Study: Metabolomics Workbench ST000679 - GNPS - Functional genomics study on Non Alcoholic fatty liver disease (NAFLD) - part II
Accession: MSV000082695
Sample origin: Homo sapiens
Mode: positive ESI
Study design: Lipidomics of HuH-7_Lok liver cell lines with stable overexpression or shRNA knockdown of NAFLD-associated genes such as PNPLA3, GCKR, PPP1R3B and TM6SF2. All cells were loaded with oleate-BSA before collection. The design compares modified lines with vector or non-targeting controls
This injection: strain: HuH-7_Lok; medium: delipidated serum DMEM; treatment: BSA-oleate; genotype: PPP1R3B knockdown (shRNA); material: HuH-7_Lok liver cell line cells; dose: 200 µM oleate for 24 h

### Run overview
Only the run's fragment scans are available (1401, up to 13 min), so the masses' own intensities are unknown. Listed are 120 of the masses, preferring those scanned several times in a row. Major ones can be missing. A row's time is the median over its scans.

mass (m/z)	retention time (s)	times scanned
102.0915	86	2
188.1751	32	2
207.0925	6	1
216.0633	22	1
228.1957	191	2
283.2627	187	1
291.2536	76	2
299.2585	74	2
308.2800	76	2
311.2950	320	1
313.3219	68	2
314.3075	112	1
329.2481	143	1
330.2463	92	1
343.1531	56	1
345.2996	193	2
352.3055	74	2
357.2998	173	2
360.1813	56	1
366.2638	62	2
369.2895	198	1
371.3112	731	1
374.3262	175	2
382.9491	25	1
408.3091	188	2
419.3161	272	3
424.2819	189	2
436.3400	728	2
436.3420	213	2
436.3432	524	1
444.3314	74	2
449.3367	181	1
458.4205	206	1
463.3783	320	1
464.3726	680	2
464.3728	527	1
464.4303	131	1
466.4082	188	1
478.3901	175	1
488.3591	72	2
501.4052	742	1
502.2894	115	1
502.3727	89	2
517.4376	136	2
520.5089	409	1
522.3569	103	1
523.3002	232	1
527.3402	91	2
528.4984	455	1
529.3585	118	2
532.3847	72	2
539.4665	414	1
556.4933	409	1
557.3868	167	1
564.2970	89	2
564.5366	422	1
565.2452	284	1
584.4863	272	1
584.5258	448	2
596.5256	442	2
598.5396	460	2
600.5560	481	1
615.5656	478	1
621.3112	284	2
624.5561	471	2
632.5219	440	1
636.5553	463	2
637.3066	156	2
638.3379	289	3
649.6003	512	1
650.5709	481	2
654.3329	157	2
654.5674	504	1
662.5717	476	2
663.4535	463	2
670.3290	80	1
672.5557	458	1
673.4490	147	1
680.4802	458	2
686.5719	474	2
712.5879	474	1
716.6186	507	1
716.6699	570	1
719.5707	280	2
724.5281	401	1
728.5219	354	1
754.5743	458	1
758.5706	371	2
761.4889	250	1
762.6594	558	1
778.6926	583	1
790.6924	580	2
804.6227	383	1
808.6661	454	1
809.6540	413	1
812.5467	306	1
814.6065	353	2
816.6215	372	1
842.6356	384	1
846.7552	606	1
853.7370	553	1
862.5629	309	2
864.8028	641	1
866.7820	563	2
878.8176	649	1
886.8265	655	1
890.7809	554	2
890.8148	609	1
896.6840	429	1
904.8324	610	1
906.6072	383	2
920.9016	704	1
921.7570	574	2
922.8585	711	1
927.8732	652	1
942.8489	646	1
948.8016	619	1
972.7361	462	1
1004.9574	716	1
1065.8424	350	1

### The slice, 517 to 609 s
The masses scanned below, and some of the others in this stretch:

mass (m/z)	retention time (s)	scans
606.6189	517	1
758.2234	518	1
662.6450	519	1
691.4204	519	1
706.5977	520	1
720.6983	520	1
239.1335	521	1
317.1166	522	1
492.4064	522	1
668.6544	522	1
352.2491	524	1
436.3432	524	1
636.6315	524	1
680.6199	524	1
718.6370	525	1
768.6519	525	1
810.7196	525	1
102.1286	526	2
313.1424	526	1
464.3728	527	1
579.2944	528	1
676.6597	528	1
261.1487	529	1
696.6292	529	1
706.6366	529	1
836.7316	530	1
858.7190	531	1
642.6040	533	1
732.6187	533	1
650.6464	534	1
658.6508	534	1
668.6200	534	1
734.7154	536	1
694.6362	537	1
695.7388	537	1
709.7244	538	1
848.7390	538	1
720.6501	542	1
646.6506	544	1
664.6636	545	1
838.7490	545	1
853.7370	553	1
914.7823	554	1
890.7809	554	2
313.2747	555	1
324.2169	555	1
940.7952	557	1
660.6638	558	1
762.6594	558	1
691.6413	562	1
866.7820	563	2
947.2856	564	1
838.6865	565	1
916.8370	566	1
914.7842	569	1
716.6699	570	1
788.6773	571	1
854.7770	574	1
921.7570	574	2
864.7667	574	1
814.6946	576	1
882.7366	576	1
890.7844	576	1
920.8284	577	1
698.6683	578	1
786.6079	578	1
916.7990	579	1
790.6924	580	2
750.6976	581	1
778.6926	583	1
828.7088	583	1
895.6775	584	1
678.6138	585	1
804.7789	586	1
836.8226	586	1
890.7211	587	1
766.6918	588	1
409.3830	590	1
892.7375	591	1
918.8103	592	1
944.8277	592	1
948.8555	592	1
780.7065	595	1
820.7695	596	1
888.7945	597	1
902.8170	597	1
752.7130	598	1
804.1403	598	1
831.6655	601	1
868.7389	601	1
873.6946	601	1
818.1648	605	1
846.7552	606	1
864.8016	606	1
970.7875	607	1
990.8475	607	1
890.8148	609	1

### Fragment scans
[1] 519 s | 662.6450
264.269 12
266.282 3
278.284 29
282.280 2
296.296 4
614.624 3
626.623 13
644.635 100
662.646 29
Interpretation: A weak lead: Cer 43:2;O2, C43H83NO3, [M+H]+. Confidence 0.59.
Fragment ions: m/z 662.646 C43H84NO3+ (precursor) | m/z 644.635 C43H82NO2+ (loss of H2O) | m/z 626.623 C43H80NO+ (loss of 2 H2O) | m/z 296.296 C19H38NO+ | m/z 278.284 C19H36N+ | m/z 264.269 C18H34N+

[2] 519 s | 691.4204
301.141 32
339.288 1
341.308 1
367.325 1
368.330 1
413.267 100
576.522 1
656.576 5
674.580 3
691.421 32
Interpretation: Ion C40H60NaO8+, likely [M+Na]+ of C40H60O8; structure open. Confidence 0.75.
Fragment ions: m/z 691.421 C40H60NaO8+ (precursor) | m/z 301.141 C16H22NaO4+

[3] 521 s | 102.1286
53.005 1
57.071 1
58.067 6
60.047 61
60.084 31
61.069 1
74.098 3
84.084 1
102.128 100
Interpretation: Best ion formula, uncertain: C6H16N+.

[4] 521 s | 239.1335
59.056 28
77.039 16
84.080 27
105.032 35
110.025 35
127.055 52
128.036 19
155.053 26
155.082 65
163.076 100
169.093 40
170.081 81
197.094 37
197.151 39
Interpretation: By mass alone: 84.080 C5H10N+, 77.039 C6H5+. Possible markers: 84.080 (lysine or pipecolate immonium). No formula scored well. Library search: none.

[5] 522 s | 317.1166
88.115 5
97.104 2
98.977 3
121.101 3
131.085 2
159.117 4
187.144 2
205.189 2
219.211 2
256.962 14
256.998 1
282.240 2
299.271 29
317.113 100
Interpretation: By mass alone: 159.117 C12H15+, 131.085 C10H11+, 121.101 C9H13+. No formula scored well. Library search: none.

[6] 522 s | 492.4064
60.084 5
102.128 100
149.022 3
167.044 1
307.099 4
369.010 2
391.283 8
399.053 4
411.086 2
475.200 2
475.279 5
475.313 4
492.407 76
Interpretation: By mass alone: 102.128 C6H16N+. Formula candidates: C30H54NO4+ 0.49. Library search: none.

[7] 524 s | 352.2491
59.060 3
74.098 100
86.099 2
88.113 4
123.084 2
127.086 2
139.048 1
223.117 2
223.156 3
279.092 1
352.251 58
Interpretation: Ion formula C20H34NO4+; adduct and structure open. This scan alone may not settle the call.

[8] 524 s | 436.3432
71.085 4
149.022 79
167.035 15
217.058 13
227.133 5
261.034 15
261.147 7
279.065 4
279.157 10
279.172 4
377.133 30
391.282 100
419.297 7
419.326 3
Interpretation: Best ion formula, uncertain: C26H46NO4+. This spectrum alone may not be enough to confirm it.

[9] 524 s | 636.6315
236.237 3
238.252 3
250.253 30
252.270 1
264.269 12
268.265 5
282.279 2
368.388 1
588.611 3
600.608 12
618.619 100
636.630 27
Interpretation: A weak lead: Cer 41:1;O2, C41H81NO3, [M+H]+. Confidence 0.54.
Fragment ions: m/z 636.630 C41H82NO3+ (precursor) | m/z 618.619 C41H80NO2+ (loss of H2O) | m/z 600.608 C41H78NO+ (loss of 2 H2O) | m/z 268.265 C17H34NO+ | m/z 264.269 C18H34N+ | m/z 250.253 C17H32N+

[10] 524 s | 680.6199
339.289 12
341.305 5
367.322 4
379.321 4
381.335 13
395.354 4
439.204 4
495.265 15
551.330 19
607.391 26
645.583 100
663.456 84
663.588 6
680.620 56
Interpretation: Best ion formula, uncertain: C42H82NO5+.

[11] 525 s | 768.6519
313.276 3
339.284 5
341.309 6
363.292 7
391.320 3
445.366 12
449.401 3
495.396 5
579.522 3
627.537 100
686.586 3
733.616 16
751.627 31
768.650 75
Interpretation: Precursor loses NH3 to 751.627, H2O + NH3 to 733.616. No formula scored well. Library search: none.

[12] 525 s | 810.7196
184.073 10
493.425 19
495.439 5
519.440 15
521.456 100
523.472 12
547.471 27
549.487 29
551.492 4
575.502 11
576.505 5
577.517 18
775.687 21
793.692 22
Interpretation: Best ion formula, uncertain: C49H96NO7+.
Fragment ions: m/z 793.692 C49H93O7+ (loss of NH3) | m/z 577.517 C37H69O4+ | m/z 549.487 C35H65O4+ | m/z 523.472 C33H63O4+ | m/z 521.456 C33H61O4+ | m/z 495.439 C31H59O4+ | m/z 493.425 C31H57O4+

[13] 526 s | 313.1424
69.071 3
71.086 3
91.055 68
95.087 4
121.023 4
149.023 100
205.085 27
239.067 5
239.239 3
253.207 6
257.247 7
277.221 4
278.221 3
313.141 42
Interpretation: Likely Benzyl butyl phthalate, CCCCOC(=O)c1ccccc1C(=O)OCc1ccccc1 or a close isomer (C19H20O4, [M+H]+). This scan alone may not settle the call. Confidence 0.80.
Fragment ions: m/z 313.141 C19H21O4+ (precursor) | m/z 205.085 C12H13O3+ | m/z 149.023 C8H5O3+ | m/z 91.055 C7H7+

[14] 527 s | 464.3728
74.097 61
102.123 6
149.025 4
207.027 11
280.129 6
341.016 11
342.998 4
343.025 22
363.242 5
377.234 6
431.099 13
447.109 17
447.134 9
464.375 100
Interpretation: Best ion formula, uncertain: C28H50NO4+. This scan alone may not settle the call.

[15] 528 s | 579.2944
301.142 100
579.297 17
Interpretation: Best ion formula, uncertain: C32H44NaO8+. This scan alone may not settle the call. Confidence 0.80.

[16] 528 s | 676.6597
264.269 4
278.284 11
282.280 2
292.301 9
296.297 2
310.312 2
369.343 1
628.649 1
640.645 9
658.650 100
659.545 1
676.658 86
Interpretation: A weak lead: Cer 44:2;O2, C44H85NO3, [M+H]+. Confidence 0.99.
Fragment ions: m/z 676.658 C44H86NO3+ (precursor) | m/z 658.650 C44H84NO2+ (loss of H2O) | m/z 292.301 C20H38N+ | m/z 278.284 C19H36N+

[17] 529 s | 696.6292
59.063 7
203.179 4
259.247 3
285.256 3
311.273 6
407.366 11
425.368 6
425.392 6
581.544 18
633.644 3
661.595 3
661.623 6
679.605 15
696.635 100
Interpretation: Precursor loses NH3 to 679.605, H2O + NH3 to 661.595. No formula scored well. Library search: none.

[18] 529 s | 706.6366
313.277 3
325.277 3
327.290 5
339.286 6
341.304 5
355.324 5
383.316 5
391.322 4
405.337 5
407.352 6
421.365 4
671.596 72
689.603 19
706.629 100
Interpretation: Formula candidates: C44H84NO5+ 0.57. Top candidate: [M+NH4]+ of C44H80O5. Under C44H84NO5+: peaks explained: 671.596 C44H79O4+, 421.365 C27H49O3+, 407.352 C26H47O3+, 405.337 C26H45O3+, 391.322 C25H43O3+, 383.316 C23H43O4+, 341.304 C21H41O3+, 327.290 C20H39O3+. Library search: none.

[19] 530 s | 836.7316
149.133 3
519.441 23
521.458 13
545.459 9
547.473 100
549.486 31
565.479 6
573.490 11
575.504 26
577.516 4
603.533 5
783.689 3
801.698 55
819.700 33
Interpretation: Best ion formula, uncertain: C51H98NO7+.
Fragment ions: m/z 801.698 C51H93O6+ (loss of H2O + NH3) | m/z 603.533 C39H71O4+ | m/z 575.504 C37H67O4+ | m/z 549.486 C35H65O4+ | m/z 547.473 C35H63O4+ | m/z 521.458 C33H61O4+ | m/z 519.441 C33H59O4+

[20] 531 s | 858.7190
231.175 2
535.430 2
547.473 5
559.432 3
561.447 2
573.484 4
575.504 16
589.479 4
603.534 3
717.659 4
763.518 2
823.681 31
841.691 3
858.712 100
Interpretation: Best ion formula, uncertain: C51H97NNaO7+. Another ion of the same compound would help confirm this. Confidence 0.79.
Fragment ions: m/z 858.712 C51H97NNaO7+ (precursor) | m/z 841.691 C51H94NaO7+ (loss of NH3) | m/z 589.479 C35H66NaO5+ | m/z 573.484 C35H66NaO4+ | m/z 561.447 C33H62NaO5+ | m/z 559.432 C33H60NaO5+ | m/z 231.175 C16H23O+

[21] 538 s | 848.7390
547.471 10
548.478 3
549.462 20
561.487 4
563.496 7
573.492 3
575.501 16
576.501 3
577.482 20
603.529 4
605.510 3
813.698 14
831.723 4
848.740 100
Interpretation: Best ion formula, uncertain: C52H98NO7+. Confidence 0.77.
Fragment ions: m/z 848.740 C52H98NO7+ (precursor) | m/z 813.698 C52H93O6+ (loss of H2O + NH3) | m/z 577.482 C36H65O5+ | m/z 576.501 C36H66NO4+ | m/z 575.501 C37H67O4+ | m/z 561.487 C36H65O4+ | m/z 548.478 C35H64O4+• | m/z 547.471 C35H63O4+

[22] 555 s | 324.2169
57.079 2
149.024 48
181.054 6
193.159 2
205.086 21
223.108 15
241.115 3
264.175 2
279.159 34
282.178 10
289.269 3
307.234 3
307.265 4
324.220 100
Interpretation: Precursor loses C2H7N to 279.159. Formula candidates: C18H30NO4+ 0.39. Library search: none.

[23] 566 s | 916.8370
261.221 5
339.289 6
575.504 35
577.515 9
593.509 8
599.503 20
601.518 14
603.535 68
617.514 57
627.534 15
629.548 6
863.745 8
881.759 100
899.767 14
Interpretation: triacylglycerol; TG 55:3; C58H106O6; [M+NH4]+.
Fragment ions: m/z 629.548 C41H73O4+ | m/z 617.514 C39H69O5+ | m/z 603.535 C39H71O4+ | m/z 601.518 C39H69O4+ | m/z 575.504 C37H67O4+ | m/z 339.289 C21H39O3+ | m/z 261.221 C18H29O+

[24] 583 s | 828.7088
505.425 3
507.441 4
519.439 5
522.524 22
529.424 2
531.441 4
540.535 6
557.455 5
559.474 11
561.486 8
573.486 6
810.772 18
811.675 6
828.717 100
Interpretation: The ion is best explained as C52H94NO6+.
Fragment ions: m/z 828.717 C52H94NO6+ (precursor) | m/z 573.486 C37H65O4+ | m/z 561.486 C36H65O4+ | m/z 559.474 C36H63O4+ | m/z 557.455 C36H61O4+ | m/z 540.535 C34H70NO3+ | m/z 531.441 C34H59O4+ | m/z 529.424 C34H57O4+ | m/z 522.524 C34H68NO2+ | m/z 519.439 C33H59O4+ | m/z 507.441 C32H59O4+ | m/z 505.425 C32H57O4+

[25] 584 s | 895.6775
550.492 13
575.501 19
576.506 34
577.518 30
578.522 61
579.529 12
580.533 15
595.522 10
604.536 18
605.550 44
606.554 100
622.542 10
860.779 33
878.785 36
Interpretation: Best ion formula, uncertain: C57H92NaO6+.

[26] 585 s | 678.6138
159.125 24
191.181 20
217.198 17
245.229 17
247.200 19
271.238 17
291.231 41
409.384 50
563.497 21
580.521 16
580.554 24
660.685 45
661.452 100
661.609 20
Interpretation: No formula scored well. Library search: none.

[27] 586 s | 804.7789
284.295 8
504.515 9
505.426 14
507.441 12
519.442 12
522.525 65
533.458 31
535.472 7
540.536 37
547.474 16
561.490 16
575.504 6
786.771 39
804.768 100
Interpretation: Best ion formula, uncertain: C52H102NO4+. Confidence 0.53.
Fragment ions: m/z 786.771 C52H100NO3+ (loss of H2O) | m/z 540.536 C34H70NO3+ | m/z 535.472 C34H63O4+ | m/z 522.525 C34H68NO2+ | m/z 507.441 C32H59O4+ | m/z 504.515 C34H66NO+ | m/z 284.295 C18H38NO+
Structure candidates for C52H101NO4 [M+H]+, most likely first: CCCCCCCCC=CCCCCCCCC(=O)OCC(NC(=O)CCCCCCCCCCCCCCC)C(O)CCCCCCCCCCCCCCC (in silico), p=0.14 | other, p=0.86

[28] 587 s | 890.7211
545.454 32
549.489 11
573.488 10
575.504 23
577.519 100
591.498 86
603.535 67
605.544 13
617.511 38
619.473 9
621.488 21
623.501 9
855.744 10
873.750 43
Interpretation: Level 3: TG 54:9 | C57H92O6 | [M+NH4]+. Sum composition; the individual chains are not resolved.
Fragment ions: m/z 623.501 C41H67O4+ | m/z 621.488 C41H65O4+ | m/z 619.473 C41H63O4+ | m/z 617.511 C39H69O5+ | m/z 603.535 C39H71O4+ | m/z 591.498 C37H67O5+ | m/z 577.519 C37H69O4+ | m/z 575.504 C37H67O4+ | m/z 573.488 C37H65O4+ | m/z 549.489 C35H65O4+ | m/z 545.454 C35H61O4+

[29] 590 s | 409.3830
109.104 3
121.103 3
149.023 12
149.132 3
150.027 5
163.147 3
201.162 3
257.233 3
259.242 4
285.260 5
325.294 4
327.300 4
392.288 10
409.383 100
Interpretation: Best ion formula, uncertain: C30H49+. This spectrum alone may not be enough to confirm it.

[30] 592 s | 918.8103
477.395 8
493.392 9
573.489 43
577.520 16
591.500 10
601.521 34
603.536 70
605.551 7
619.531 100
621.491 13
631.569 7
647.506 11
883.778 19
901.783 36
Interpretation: Best ion formula, uncertain: C57H108NO7+.
Fragment ions: m/z 901.783 C57H105O7+ (loss of NH3) | m/z 883.778 C57H103O6+ (loss of H2O + NH3) | m/z 631.569 C41H75O4+ | m/z 619.531 C39H71O5+ | m/z 605.551 C39H73O4+ | m/z 603.536 C39H71O4+ | m/z 601.521 C39H69O4+ | m/z 591.500 C37H67O5+ | m/z 577.520 C37H69O4+ | m/z 573.489 C37H65O4+ | m/z 477.395 C30H53O4+

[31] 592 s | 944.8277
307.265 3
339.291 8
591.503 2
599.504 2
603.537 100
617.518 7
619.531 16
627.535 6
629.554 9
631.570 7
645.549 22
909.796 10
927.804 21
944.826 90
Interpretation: Ion C59H110NO7+, likely [M+NH4]+ of C59H106O7; structure open. Confidence 0.95.
Fragment ions: m/z 944.826 C59H110NO7+ (precursor) | m/z 927.804 C59H107O7+ (loss of NH3) | m/z 909.796 C59H105O6+ (loss of H2O + NH3) | m/z 645.549 C41H73O5+ | m/z 631.570 C41H75O4+ | m/z 629.554 C41H73O4+ | m/z 627.535 C41H71O4+ | m/z 619.531 C39H71O5+ | m/z 617.518 C39H69O5+ | m/z 603.537 C39H71O4+ | m/z 339.291 C21H39O3+

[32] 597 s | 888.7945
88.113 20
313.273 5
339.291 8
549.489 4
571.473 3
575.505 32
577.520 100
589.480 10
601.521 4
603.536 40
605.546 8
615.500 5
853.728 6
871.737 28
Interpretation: Ion C56H106NO6+, likely [M+NH4]+ of C56H102O6; structure open. Confidence 0.89.
Fragment ions: m/z 603.536 C39H71O4+ | m/z 601.521 C39H69O4+ | m/z 589.480 C37H65O5+ | m/z 577.520 C37H69O4+ | m/z 575.505 C37H67O4+ | m/z 339.291 C21H39O3+ | m/z 313.273 C19H37O3+

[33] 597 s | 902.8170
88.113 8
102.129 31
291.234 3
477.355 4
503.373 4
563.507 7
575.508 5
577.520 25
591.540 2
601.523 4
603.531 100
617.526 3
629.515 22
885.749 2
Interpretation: Best ion formula, uncertain: C57H108NO6+. This spectrum alone may not be enough to confirm it.

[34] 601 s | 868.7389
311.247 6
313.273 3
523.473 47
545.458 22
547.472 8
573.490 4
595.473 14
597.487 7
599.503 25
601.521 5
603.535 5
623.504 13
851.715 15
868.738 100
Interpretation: triacylglycerol; TG 52:6; C55H94O6; [M+NH4]+. Only the total of carbons and double bonds is known.
Fragment ions: m/z 868.738 C55H98NO6+ (precursor) | m/z 851.715 C55H95O6+ (loss of NH3) | m/z 623.504 C41H67O4+ | m/z 603.535 C39H71O4+ | m/z 601.521 C39H69O4+ | m/z 599.503 C39H67O4+ | m/z 597.487 C39H65O4+ | m/z 595.473 C39H63O4+ | m/z 573.490 C37H65O4+ | m/z 547.472 C35H63O4+ | m/z 545.458 C35H61O4+ | m/z 523.473 C33H63O4+ | m/z 313.273 C19H37O3+

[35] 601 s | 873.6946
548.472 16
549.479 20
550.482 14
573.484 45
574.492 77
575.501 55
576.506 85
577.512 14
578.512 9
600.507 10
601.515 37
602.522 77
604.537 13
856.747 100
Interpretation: Appears at about the same time as scan 34, and the two masses fit one molecule, C55H94O6, as [M+NH4]+ there and [M+Na]+ here. The ion is then C55H94NaO6+.
Fragment ions: m/z 601.515 C37H70NaO4+ | m/z 573.484 C35H66NaO4+

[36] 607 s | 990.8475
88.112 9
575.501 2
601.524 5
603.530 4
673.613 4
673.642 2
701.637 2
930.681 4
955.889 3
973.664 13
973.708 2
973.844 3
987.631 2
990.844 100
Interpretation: Best ion formula, uncertain: C64H112NO6+.

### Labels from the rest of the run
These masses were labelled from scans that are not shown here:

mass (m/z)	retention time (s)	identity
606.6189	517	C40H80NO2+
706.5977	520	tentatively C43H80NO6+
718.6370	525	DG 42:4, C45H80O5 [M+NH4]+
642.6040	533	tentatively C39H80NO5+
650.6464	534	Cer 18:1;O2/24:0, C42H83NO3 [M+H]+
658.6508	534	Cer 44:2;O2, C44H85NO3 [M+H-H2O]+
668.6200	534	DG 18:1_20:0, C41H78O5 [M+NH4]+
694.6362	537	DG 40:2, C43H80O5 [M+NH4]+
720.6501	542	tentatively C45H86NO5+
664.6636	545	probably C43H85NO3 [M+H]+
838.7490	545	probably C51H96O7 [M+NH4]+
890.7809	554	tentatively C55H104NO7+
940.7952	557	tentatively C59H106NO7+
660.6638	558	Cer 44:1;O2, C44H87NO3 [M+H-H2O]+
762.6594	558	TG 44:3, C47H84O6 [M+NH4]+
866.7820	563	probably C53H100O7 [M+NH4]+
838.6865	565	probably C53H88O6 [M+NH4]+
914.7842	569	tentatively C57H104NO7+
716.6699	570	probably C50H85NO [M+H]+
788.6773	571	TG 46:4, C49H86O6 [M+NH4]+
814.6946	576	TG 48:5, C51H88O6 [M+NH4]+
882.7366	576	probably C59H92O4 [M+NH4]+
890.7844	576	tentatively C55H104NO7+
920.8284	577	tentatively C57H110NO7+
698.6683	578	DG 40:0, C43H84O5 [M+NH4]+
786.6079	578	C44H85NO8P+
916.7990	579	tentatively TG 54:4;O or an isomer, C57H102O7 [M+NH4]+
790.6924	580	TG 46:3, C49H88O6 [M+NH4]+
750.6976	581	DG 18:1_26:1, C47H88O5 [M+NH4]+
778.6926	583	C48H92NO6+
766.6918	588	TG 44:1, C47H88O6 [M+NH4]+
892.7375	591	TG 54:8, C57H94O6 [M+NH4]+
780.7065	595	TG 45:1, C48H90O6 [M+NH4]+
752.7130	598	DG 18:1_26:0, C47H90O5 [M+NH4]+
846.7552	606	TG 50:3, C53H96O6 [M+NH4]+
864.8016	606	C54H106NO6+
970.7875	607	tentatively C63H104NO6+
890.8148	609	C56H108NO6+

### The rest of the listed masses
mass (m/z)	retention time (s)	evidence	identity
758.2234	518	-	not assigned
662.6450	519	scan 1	tentatively Cer 43:2;O2, C43H83NO3 [M+H]+
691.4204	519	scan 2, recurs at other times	probably C40H60O8 [M+Na]+ (perhaps background, or a peak's tail)
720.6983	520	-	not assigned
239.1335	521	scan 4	not assigned
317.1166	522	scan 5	not assigned
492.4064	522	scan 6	not assigned
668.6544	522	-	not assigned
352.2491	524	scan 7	probably C20H34NO4+
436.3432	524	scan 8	tentatively C26H46NO4+
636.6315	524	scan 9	tentatively Cer 41:1;O2, C41H81NO3 [M+H]+
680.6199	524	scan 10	tentatively C42H82NO5+
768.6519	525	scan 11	not assigned
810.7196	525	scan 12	tentatively C49H96NO7+
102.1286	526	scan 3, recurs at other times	tentatively C6H16N+ (perhaps background, or a peak's tail)
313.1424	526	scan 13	likely Benzyl butyl phthalate or an isomer, C19H20O4 [M+H]+, usually a lab contaminant
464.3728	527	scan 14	tentatively C28H50NO4+
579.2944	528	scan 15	tentatively C32H44NaO8+
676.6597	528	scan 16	tentatively Cer 44:2;O2, C44H85NO3 [M+H]+
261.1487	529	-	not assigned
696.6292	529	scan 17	not assigned
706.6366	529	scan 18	not assigned
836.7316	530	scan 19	tentatively C51H98NO7+
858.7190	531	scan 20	tentatively C51H97NNaO7+
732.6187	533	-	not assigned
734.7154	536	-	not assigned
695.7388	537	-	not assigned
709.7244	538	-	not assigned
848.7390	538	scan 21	tentatively C52H98NO7+
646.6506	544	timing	probably [M+H-H2O]+ of the molecule that gives 664.6636 (C43H85NO3)
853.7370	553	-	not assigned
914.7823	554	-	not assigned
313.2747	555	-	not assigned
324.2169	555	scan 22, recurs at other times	not assigned (perhaps background, or a peak's tail)
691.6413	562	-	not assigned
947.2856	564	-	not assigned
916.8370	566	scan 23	TG 55:3, C58H106O6 [M+NH4]+
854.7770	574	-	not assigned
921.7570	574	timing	probably [M+Na]+ of the molecule that gives 916.7990 (tentatively TG 54:4;O or an isomer)
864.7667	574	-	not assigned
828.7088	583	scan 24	C52H94NO6+
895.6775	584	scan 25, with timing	probably [M+Na]+ of the molecule that gives 890.7211 (TG 54:9)
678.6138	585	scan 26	not assigned
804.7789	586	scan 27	tentatively C52H102NO4+
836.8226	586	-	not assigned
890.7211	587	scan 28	TG 54:9, C57H92O6 [M+NH4]+
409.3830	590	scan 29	tentatively C30H49+
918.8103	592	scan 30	tentatively C57H108NO7+
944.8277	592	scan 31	probably C59H106O7 [M+NH4]+
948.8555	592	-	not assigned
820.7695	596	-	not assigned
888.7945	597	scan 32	probably C56H102O6 [M+NH4]+
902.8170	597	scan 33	tentatively C57H108NO6+
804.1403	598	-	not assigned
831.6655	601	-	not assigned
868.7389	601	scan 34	TG 52:6, C55H94O6 [M+NH4]+
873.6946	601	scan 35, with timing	probably [M+Na]+ of the molecule that gives 868.7389 (TG 52:6)
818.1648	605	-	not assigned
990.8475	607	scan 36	tentatively C64H112NO6+

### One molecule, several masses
- At 545 s, 2 masses probably come from one molecule, C43H85NO3: 664.6636 [M+H]+ and 646.6506 [M+H-H2O]+.
- At 579 s, 2 masses probably come from one molecule, tentatively TG 54:4;O or an isomer (C57H102O7): 916.7990 [M+NH4]+ and 921.7570 [M+Na]+.
- At 587 s, 2 masses probably come from one molecule, TG 54:9 (C57H92O6): 890.7211 [M+NH4]+ and 895.6775 [M+Na]+.
- At 601 s, 2 masses probably come from one molecule, TG 52:6 (C55H94O6): 868.7389 [M+NH4]+ and 873.6946 [M+Na]+.